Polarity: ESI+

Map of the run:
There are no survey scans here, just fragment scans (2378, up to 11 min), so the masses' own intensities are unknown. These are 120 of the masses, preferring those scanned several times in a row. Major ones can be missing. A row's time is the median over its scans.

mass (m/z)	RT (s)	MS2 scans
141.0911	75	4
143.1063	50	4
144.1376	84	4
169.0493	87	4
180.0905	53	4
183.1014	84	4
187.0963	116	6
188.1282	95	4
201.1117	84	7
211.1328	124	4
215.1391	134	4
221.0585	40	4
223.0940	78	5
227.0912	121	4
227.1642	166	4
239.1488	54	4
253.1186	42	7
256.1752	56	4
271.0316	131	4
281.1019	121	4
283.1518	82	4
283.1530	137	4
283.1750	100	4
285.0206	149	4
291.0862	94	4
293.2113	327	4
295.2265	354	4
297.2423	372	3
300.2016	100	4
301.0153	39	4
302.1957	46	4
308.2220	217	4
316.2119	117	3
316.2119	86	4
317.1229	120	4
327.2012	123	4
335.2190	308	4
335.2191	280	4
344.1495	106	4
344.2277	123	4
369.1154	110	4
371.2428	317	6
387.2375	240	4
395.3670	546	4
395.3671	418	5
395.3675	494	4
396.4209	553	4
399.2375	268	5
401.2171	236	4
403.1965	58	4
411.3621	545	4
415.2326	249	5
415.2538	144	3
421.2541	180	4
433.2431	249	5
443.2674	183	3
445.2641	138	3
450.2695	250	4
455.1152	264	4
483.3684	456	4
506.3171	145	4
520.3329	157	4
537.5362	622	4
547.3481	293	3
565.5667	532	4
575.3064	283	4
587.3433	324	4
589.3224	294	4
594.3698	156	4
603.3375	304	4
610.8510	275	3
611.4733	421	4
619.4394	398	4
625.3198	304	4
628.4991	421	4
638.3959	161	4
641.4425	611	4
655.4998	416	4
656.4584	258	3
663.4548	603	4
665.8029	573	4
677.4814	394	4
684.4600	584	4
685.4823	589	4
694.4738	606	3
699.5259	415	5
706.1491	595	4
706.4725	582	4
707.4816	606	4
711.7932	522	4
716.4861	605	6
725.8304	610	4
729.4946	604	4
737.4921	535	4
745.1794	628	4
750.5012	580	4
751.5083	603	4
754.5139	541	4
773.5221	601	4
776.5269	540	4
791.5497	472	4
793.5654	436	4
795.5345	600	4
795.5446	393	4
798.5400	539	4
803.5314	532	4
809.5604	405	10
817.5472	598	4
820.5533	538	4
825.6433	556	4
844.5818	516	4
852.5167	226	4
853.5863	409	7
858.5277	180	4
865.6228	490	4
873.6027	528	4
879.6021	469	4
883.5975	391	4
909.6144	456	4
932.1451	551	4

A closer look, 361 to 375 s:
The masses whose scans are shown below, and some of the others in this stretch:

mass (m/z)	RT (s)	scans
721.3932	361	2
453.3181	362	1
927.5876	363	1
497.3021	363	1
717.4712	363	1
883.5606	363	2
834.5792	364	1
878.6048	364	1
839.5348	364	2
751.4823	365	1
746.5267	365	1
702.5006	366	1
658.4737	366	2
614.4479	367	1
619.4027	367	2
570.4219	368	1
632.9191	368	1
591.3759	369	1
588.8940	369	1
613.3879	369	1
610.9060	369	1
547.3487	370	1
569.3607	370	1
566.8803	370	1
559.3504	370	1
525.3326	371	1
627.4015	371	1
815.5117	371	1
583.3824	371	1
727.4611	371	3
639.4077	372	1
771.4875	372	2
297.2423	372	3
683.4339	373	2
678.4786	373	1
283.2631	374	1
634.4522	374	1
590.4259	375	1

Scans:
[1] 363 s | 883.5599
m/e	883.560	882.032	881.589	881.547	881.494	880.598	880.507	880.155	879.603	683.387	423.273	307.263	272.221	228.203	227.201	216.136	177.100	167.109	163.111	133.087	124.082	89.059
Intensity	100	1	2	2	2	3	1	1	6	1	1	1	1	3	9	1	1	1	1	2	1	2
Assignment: By mass alone: 163.111 C11H15O+, 89.059 C4H9O2+. Formula: undetermined. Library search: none.

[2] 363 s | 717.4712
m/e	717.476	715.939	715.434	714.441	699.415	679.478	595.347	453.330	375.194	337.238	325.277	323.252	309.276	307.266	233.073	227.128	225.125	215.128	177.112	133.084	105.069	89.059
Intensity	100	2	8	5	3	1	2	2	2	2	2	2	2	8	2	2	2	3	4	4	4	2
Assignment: By mass alone: 105.069 C8H9+, 89.059 C4H9O2+. Formula: undetermined. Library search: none.

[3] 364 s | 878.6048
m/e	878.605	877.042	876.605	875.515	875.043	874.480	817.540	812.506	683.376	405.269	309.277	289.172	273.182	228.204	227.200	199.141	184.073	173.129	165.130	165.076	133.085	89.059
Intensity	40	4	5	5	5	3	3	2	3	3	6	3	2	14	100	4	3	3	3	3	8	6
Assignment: Ion formula probably C42H88NO17+. This spectrum alone may not be enough to confirm it.
Peak formulas, by exact mass: 89.059 C4H9O2+; 227.200 C14H27O2+; 309.277 C20H37O2+; 878.605 precursor
Chance of each structure for C42H84O17 [M+NH4]+: CCCCCCCCCCCC(=O)OCCOCCOCCOCCOCCOCCOCCOCCOCCOCCOCCOCCOCCOCCOCCO 0.47; other 0.53

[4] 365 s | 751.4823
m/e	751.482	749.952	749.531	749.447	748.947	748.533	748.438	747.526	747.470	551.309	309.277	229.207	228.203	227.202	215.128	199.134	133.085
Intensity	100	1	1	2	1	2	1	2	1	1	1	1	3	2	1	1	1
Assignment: Ion formula probably C36H72NaO14+. This scan alone may not settle the call.

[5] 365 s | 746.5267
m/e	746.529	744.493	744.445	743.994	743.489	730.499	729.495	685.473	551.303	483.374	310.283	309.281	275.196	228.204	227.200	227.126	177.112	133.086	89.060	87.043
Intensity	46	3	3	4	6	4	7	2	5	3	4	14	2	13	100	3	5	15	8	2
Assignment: Tentatively CCCCCCCCCCCC(=O)OCCOCCOCCOCCOCCOCCOCCOCCOCCOCCOCCOCCO or a related isomer (C36H72O14, [M+NH4]+). Class: Fatty Acyls.
Peak formulas, by exact mass: 89.060 C4H9O2+; 227.200 C14H27O2+; 746.529 precursor

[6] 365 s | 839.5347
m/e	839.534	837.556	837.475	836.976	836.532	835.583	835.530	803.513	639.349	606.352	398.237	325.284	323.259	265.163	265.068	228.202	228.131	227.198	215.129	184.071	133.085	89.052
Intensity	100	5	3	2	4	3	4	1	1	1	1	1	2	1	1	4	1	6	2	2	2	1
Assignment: Neutral losses: 2 H2O to 803.513. Formula: undetermined. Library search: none.

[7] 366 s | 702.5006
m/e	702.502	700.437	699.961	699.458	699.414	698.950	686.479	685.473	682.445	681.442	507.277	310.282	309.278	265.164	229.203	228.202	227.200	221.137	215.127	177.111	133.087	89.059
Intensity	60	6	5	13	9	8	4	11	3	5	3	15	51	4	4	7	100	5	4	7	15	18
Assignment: Ion formula probably C34H72NO13+.
Peak formulas, by exact mass: 89.059 C4H9O2+; 215.127 C11H19O4+; 227.200 C14H27O2+; 265.164 C12H25O6+; 309.278 C20H37O2+; 685.473 C34H69O13+ loss of NH3; 702.502 precursor

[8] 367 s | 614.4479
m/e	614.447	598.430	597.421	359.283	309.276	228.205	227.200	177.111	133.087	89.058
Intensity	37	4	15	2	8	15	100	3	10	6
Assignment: Tentatively CCCCCCCCCCCC(=O)OCCOCCOCCOCCOCCOCCOCCOCCOCCO or a related isomer (C30H60O11, [M+NH4]+). Class: Fatty Acyls.
Peak formulas, by exact mass: 227.200 C14H27O2+; 597.421 C30H61O11+ loss of NH3; 614.447 precursor

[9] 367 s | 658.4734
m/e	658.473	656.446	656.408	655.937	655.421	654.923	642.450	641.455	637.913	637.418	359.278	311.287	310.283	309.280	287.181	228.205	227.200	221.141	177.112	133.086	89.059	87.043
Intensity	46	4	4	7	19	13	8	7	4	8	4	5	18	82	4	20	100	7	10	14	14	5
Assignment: Ion formula probably C32H68NO12+.

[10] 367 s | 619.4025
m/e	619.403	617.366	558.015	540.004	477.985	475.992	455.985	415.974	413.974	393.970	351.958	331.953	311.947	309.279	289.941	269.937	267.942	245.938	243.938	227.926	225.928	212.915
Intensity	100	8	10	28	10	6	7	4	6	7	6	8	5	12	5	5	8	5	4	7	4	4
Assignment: Elutes with scan 8, and the two masses fit one molecule, C30H60O11, as [M+NH4]+ there and [M+Na]+ here. The ion is then C30H60NaO11+.

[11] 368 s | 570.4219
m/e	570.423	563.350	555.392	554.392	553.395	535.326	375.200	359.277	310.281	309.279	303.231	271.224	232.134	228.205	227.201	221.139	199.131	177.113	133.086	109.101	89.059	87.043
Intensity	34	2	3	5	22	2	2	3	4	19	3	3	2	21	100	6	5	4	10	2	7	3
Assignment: Likely CCCCCCCCCCCC(=O)OCCOCCOCCOCCOCCOCCOCCOCCO or a close isomer (C28H56O10, [M+NH4]+). Class: Fatty Acyls.
Peak formulas, by exact mass: 89.059 C4H9O2+; 221.139 C10H21O5+; 227.201 C14H27O2+; 309.279 C20H37O2+; 553.395 C28H57O10+ loss of NH3; 570.423 precursor

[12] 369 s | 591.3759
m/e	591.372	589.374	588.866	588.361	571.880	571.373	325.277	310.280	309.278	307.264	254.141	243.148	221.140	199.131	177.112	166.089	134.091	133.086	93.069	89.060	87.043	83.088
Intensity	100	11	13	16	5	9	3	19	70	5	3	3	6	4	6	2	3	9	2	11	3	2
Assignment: By mass alone: 89.060 C4H9O2+. Formula: undetermined. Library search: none.

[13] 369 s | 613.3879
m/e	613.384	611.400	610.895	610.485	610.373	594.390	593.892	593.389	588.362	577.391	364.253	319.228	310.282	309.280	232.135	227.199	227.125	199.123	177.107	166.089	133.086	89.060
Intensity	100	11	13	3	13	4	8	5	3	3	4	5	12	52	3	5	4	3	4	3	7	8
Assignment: By mass alone: 89.060 C4H9O2+. Formula: undetermined. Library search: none.

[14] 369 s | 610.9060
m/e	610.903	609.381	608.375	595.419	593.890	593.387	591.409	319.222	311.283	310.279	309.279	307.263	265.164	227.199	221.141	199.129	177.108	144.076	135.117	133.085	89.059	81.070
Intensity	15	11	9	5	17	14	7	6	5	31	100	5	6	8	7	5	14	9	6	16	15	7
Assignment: By mass alone: 89.059 C4H9O2+, 81.070 C6H9+. Formula: undetermined. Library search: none.

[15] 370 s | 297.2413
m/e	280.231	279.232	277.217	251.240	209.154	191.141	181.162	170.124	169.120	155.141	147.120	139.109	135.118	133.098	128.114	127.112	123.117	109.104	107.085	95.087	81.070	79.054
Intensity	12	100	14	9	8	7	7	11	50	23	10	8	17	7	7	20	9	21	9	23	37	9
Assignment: Ion formula probably C18H33O3+.

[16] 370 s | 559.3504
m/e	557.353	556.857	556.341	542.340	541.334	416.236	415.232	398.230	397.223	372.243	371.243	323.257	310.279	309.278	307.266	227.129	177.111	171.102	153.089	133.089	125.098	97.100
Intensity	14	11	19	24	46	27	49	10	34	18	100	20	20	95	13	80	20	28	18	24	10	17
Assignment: Ion formula probably C29H51O10+.
Peak formulas, by exact mass: 97.100 C7H13+; 171.102 C9H15O3+; 309.278 C20H37O2+; 323.257 C20H35O3+; 371.243 C20H35O6+; 397.223 C21H33O7+; 415.232 C21H35O8+; 541.334 C29H49O9+ loss of H2O

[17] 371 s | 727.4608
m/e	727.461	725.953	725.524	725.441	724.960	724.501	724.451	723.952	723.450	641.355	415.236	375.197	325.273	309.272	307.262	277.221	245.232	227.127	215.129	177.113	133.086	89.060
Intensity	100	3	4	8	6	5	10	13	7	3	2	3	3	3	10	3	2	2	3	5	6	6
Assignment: Ion formula probably C39H67O12+. This scan alone may not settle the call.

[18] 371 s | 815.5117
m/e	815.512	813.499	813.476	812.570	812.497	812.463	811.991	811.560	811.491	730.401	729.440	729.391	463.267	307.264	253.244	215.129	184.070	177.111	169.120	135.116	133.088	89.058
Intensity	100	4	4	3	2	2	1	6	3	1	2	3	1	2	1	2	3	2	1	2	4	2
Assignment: By mass alone: 135.116 C10H15+. Formula: undetermined. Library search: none.

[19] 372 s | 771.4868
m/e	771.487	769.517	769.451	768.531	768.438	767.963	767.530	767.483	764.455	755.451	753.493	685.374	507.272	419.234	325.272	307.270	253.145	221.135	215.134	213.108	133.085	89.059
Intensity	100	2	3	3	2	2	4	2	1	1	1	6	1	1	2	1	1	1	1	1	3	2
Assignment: Ion formula probably C41H71O13+. This scan alone may not settle the call.

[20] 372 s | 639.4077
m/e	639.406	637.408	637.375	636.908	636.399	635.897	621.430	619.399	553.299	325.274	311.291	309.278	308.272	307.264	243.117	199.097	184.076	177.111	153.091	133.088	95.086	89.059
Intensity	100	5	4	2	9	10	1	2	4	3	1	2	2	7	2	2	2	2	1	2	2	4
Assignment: Ion formula probably C33H60NaO10+.

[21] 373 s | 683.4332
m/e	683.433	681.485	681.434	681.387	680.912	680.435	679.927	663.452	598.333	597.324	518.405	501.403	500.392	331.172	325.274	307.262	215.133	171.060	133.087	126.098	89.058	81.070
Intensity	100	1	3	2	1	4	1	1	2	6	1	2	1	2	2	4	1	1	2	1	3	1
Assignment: Ion formula probably C37H63O11+. This scan alone may not settle the call.

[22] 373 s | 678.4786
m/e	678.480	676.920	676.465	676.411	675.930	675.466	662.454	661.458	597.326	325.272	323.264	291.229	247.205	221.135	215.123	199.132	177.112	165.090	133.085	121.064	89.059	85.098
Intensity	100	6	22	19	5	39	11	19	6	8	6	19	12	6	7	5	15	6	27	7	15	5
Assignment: C35H68NO11+; most likely C35H64O11 as [M+NH4]+. No structure assigned.

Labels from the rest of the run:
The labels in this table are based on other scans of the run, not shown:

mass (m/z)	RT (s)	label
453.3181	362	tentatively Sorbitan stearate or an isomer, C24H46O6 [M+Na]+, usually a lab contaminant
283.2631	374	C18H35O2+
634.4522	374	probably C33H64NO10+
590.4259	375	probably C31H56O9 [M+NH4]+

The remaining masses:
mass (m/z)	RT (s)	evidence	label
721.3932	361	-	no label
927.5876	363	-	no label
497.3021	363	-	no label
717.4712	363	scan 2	no label
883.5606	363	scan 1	no label
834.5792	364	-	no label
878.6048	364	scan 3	tentatively C42H88NO17+
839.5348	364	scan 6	no label
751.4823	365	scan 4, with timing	probably [M+Na]+ of the molecule that gives 746.5267 (C36H72O14), usually a lab contaminant
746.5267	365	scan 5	tentatively CCCCCCCCCCCC(=O)OCCOCCOCCOCCOCCOCCOCCOCCOCCOCCOCCOCCO or an isomer, C36H72O14 [M+NH4]+, usually a lab contaminant
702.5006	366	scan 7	tentatively C34H72NO13+
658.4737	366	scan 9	tentatively C32H68NO12+
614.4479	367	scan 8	tentatively CCCCCCCCCCCC(=O)OCCOCCOCCOCCOCCOCCOCCOCCOCCO or an isomer, C30H60O11 [M+NH4]+, usually a lab contaminant
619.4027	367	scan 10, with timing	probably [M+Na]+ of the molecule that gives 614.4479 (tentatively CCCCCCCCCCCC(=O)OCCOCCOCCOCCOCCOCCOCCOCCOCCO or an isomer), usually a lab contaminant
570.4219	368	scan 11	likely CCCCCCCCCCCC(=O)OCCOCCOCCOCCOCCOCCOCCOCCO or an isomer, C28H56O10 [M+NH4]+, usually a lab contaminant
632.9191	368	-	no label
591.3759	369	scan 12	no label
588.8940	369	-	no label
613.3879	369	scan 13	no label
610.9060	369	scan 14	no label
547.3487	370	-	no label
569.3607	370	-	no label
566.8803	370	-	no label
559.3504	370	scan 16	tentatively C29H51O10+
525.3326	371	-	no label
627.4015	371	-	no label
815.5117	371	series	probably a PEG-type polymer or detergent, in a series 44.026 Da apart in neutral mass
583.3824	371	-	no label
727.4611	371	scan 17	tentatively C39H67O12+, in a PEG-type series, so probably a contaminant
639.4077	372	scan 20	tentatively C33H60NaO10+, in a PEG-type series, so probably a contaminant
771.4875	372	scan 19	tentatively C41H71O13+, in a PEG-type series, so probably a contaminant
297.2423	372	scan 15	tentatively C18H33O3+
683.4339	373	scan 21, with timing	tentatively C37H63O11+, though it may just be [M+Na]+ of the molecule that gives 678.4786 (C35H64O11)
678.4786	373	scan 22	probably C35H64O11 [M+NH4]+

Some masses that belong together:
- At 365 s, 2 masses probably come from one molecule, tentatively CCCCCCCCCCCC(=O)OCCOCCOCCOCCOCCOCCOCCOCCOCCOCCOCCOCCO or an isomer (C36H72O14), usually a lab contaminant: 746.5267 [M+NH4]+ and 751.4823 [M+Na]+.
- At 367 s, 2 masses probably come from one molecule, tentatively CCCCCCCCCCCC(=O)OCCOCCOCCOCCOCCOCCOCCOCCOCCO or an isomer (C30H60O11), usually a lab contaminant: 614.4479 [M+NH4]+ and 619.4027 [M+Na]+.